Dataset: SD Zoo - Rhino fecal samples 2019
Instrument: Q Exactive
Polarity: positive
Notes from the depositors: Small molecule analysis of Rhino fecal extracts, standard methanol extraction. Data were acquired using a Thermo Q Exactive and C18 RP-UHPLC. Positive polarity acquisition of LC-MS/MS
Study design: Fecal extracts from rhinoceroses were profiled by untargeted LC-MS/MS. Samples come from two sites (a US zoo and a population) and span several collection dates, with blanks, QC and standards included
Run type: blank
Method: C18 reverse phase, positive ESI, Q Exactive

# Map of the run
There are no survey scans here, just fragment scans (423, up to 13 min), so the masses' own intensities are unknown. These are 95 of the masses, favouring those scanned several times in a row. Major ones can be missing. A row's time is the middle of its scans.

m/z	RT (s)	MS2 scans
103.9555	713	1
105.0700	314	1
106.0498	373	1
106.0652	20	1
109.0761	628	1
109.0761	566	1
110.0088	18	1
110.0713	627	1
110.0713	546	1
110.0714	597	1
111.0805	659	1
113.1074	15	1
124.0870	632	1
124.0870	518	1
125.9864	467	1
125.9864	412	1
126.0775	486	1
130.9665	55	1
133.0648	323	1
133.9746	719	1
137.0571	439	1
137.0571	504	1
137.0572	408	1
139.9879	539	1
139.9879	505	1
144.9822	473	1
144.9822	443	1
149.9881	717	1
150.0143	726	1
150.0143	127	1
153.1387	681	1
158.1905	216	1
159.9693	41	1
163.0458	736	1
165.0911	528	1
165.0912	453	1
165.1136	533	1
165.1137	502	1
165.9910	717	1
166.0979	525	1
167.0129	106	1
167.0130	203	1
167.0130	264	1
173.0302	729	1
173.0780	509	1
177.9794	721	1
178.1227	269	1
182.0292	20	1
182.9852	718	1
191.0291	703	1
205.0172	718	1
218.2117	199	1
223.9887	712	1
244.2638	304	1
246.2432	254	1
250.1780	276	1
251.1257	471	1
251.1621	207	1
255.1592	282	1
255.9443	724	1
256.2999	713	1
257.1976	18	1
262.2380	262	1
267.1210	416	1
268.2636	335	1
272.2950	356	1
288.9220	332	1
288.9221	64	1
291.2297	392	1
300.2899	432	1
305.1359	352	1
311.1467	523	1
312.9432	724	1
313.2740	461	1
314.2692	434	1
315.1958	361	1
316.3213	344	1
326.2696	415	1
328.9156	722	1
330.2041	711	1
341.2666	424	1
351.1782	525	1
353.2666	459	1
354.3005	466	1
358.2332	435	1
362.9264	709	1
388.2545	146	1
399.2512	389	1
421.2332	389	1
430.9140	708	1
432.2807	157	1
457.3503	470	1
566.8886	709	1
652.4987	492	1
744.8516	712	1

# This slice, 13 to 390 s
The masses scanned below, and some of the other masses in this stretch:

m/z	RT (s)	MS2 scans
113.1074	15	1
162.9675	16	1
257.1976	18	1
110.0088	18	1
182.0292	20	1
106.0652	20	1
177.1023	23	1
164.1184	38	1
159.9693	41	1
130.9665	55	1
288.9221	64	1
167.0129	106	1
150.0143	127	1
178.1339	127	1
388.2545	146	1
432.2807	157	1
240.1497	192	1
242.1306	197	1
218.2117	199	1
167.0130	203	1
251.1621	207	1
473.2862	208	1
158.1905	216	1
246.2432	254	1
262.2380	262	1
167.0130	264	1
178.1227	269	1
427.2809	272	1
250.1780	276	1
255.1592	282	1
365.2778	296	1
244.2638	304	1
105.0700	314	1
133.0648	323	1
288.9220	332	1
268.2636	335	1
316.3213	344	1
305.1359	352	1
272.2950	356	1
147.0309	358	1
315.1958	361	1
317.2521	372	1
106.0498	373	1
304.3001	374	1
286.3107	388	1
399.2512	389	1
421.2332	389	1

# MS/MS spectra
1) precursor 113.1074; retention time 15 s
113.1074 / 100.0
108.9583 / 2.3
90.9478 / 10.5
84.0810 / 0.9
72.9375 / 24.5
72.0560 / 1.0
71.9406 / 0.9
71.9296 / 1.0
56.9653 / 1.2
Reads as inorganic or metal-containing ion. Estimated probability 0.80.

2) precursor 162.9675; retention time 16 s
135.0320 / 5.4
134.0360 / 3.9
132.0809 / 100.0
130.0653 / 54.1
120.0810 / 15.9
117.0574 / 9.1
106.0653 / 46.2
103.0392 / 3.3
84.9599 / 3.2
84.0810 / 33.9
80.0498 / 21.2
Unknown.

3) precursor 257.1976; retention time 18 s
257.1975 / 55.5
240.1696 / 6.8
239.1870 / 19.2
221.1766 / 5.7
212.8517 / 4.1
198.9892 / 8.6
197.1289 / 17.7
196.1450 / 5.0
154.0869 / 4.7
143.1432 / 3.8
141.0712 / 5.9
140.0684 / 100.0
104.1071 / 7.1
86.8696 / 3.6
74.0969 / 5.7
Losses from the precursor: H2O to 239.1870. Fragments with one fitting formula: 104.1071 C5H14NO+, 74.0969 C4H12N+.

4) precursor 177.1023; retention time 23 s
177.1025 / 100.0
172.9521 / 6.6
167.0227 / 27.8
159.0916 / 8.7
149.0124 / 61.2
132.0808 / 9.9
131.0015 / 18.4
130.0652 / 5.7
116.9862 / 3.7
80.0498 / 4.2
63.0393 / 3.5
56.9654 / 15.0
Best ion formula, uncertain: C10H13N2O+. Another ion of the same compound would help confirm this. Some main peaks are unassigned, so the spectrum may be mixed.

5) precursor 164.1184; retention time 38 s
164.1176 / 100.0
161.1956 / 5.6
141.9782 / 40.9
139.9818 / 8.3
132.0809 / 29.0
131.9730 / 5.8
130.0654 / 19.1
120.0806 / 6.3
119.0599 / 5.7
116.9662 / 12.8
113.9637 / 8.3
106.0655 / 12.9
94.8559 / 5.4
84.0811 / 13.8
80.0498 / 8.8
Best ion formula, uncertain: C9H14N3+.

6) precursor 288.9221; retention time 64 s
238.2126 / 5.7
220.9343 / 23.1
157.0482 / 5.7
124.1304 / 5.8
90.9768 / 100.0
Reads as inorganic or metal-containing ion. Estimated probability 0.65.

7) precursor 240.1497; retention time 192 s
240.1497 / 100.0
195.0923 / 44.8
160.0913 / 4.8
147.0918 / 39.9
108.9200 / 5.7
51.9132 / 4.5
Ion C15H18N3+, likely [M+H]+ of C15H17N3; structure open. Estimated probability 0.89.
Ranked candidates for C15H17N3 [M+H]+: 1,1-dimethyl-2,3-diphenylguanidine, CN(C)C(=Nc1ccccc1)Nc1ccccc1 16%; CN(C)CC1CC1c1c[nH]c2ccc(C#N)cc12 8%; not listed 76%
Peak assignments: 147.0918 C9H11N2+ (loss of C6H7N); 195.0923 C13H11N2+ (loss of C2H7N); 240.1497 precursor

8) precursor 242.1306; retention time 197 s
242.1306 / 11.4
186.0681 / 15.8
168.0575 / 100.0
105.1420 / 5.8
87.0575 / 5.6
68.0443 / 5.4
Likely threo-Dihydrobupropion, CC(NC(C)(C)C)C(O)c1cccc(Cl)c1 (C13H20ClNO, [M+H]+). Estimated probability 0.90. Class: Benzene and substituted derivatives.
Ranked candidates for C13H20ClNO [M+H]+: threo-Dihydrobupropion, CC(NC(C)(C)C)C(O)c1cccc(Cl)c1 90%; not listed 10%
Peak assignments: 168.0575 C9H11ClN+ (loss of C4H10O); 186.0681 C9H13ClNO+ (*NC(C)C(O)c1cccc(Cl)c1); 242.1306 precursor

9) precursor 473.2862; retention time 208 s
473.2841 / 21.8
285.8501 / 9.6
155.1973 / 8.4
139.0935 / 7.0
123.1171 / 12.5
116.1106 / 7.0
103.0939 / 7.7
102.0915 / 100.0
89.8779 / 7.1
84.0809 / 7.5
Candidate ion formulas, none certain: C23H41N2O8+, score 0.33. Fragments with one fitting formula: 123.1171 C9H15+, 102.0915 C5H12NO+, 84.0809 C5H10N+.

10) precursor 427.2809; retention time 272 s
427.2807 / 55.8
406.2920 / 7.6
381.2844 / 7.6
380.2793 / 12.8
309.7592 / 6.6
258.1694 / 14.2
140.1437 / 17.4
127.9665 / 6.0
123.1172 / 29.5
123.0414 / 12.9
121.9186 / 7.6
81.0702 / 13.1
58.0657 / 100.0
Ion C22H39N2O6+, likely [M+H]+ of C22H38N2O6; structure open. Estimated probability 0.75.
Peak assignments: 58.0657 C3H8N+; 81.0702 C6H9+; 123.1172 C9H15+; 140.1437 C9H18N+; 427.2807 precursor

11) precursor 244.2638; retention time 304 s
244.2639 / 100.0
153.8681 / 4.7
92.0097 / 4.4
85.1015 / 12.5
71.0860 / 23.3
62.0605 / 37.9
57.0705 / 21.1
Ion C15H34NO+, likely [M+H]+ of C15H33NO; structure open. Estimated probability 0.99.
Ranked candidates for C15H33NO [M+H]+: 2-(tridecan-2-ylamino)ethanol, CCCCCCCCCCCC(C)NCCO 16%; not listed 84%
Peak assignments: 57.0705 C4H9+ (loss of C11H25NO); 62.0605 C2H8NO+ (loss of C13H26); 71.0860 C5H11+ (loss of C10H23NO); 85.1015 C6H13+ (loss of C9H21NO); 244.2639 precursor

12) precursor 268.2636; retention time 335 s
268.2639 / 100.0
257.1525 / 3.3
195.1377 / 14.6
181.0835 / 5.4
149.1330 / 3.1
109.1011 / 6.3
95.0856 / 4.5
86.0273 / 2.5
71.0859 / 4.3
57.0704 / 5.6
Best ion formula, uncertain: C17H34NO+. Another ion of the same compound would help confirm this.

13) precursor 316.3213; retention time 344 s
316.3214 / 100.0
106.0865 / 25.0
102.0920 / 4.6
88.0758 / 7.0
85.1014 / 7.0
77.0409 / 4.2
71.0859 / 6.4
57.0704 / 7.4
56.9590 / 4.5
Ion formula C19H42NO2+; adduct and structure open. Estimated probability 1.00.
Peak assignments: 57.0704 C4H9+; 71.0859 C5H11+; 85.1014 C6H13+; 316.3214 precursor

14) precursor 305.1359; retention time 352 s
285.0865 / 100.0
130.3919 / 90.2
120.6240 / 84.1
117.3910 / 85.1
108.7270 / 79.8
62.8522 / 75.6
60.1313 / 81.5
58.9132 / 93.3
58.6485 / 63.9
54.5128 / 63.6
Ion formula C15H22NaO5+; adduct and structure open. A better scan would help confirm this. Some main peaks are unassigned, so the spectrum may be mixed.

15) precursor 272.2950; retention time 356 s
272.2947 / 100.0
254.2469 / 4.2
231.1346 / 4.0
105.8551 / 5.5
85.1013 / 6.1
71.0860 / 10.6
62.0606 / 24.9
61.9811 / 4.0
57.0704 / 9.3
Ion C17H38NO+, likely [M+H]+ of C17H37NO; structure open. Estimated probability 0.96.
Ranked candidates for C17H37NO [M+H]+: CCCCCCCCCCCCCC(C)NCCO (in silico) 12%; 2-pentadecoxyethanamine, CCCCCCCCCCCCCCCOCCN 10%; not listed 78%
Peak assignments: 57.0704 C4H9+; 62.0606 C2H8NO+; 71.0860 C5H11+; 85.1013 C6H13+ (loss of C11H25NO); 272.2947 precursor

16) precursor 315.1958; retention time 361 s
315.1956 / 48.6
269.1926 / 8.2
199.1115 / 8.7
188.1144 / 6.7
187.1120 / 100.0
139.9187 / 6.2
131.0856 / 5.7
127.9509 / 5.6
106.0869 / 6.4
[M+H]+ of C20H26O3; best candidate, uncertain: CC(C)c1ccc2c(c1)C(=O)CC1C(C)(C(=O)O)CCCC21C. Estimated probability 0.66. Class: Prenol lipids.
Ranked candidates for C20H26O3 [M+H]+: CC(C)c1ccc2c(c1)C(=O)CC1C(C)(C(=O)O)CCCC21C 66%; CC(C)c1ccc2c(c1)C(=O)CC1C(C)(C)CCCC21C(=O)O 6%; CC(C)c1ccc2c(c1)C(=O)CC1C(C)(OC=O)CCCC21C 5%; CC(C)c1ccc2c(c1)CC(=O)C1C(C)(C(=O)O)CCCC21C 4%; CC(C)c1ccc2c(c1)C(=O)CC1(C)C(C(=O)O)CCCC21C 4%; not listed 15%
Peak assignments: 131.0856 C10H11+ (loss of C10H16O3); 187.1120 C13H15O+ (loss of C7H12O2); 199.1115 C14H15O+ (loss of C6H12O2); 315.1956 precursor

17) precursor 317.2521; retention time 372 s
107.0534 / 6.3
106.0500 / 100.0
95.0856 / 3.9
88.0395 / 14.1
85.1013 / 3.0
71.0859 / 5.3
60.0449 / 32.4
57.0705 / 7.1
Ion formula C17H34NO4+; adduct and structure open. Estimated probability 0.92. Class: Carboxylic acids and derivatives. The selected precursor is its M+1 isotope peak.

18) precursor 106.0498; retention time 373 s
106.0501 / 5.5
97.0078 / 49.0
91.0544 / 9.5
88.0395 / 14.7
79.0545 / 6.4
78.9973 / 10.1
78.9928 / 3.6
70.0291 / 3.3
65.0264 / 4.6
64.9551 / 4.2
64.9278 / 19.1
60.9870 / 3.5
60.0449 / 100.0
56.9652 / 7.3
Best ion formula, uncertain: C3H8NO3+. The call may need more than this one scan. Estimated probability 0.55.
Ranked candidates for C3H7NO3 [M+H]+: SERINE, NC(CO)C(=O)O 29%; not listed 71%
Peak assignments: 60.0449 C2H6NO+ (loss of CH2O2); 88.0395 C3H6NO2+ (loss of H2O); 106.0501 precursor

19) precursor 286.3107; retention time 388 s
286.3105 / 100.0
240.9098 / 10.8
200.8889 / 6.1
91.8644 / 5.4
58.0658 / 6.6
Ion formula C18H40NO+; adduct and structure open. A better scan would help confirm this.

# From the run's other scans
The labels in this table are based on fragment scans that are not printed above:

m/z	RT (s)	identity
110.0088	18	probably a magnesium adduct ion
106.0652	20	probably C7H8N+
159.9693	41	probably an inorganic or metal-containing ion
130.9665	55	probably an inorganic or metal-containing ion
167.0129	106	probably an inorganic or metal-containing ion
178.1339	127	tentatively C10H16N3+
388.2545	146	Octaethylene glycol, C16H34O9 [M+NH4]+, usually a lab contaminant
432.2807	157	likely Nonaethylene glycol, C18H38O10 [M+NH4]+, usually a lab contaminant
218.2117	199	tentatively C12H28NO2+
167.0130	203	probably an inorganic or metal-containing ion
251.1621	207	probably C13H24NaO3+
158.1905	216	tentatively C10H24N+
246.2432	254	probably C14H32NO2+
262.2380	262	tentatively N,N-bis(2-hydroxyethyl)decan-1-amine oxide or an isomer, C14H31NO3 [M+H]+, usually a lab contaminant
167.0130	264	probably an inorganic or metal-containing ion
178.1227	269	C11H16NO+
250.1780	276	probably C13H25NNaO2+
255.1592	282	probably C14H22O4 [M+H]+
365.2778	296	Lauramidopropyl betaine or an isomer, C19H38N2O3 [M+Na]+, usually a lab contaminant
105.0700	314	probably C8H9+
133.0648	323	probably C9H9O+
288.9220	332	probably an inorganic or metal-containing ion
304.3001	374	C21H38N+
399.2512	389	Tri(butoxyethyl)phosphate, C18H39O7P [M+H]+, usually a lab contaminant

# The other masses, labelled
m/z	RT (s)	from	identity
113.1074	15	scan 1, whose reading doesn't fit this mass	not assigned
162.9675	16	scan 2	not assigned
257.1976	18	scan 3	not assigned
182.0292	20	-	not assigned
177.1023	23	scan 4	tentatively C10H13N2O+ (the spectrum may be mixed)
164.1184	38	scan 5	tentatively C9H14N3+
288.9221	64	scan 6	probably an inorganic or metal-containing ion
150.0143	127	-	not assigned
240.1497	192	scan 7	probably C15H17N3 [M+H]+
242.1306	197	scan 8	likely threo-Dihydrobupropion, C13H20ClNO [M+H]+
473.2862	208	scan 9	not assigned
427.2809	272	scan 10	probably C22H38N2O6 [M+H]+
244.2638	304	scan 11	probably C15H33NO [M+H]+
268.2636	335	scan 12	tentatively C17H34NO+
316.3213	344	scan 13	C19H42NO2+
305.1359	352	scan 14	probably C15H22NaO5+ (the spectrum may be mixed)
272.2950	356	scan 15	probably C17H37NO [M+H]+
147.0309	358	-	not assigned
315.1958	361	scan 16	tentatively CC(C)c1ccc2c(c1)C(=O)CC1C(C)(C(=O)O)CCCC21C, C20H26O3 [M+H]+
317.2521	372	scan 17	perhaps an isotope peak of C17H34NO4+
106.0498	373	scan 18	tentatively C3H8NO3+
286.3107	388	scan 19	probably C18H40NO+
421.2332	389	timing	probably [M+Na]+ of the molecule that gives 399.2512 (Tri(butoxyethyl)phosphate), usually a lab contaminant

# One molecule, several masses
- At 389 s, 2 masses probably come from one molecule, Tri(butoxyethyl)phosphate (C18H39O7P), usually a lab contaminant: 399.2512 [M+H]+ and 421.2332 [M+Na]+.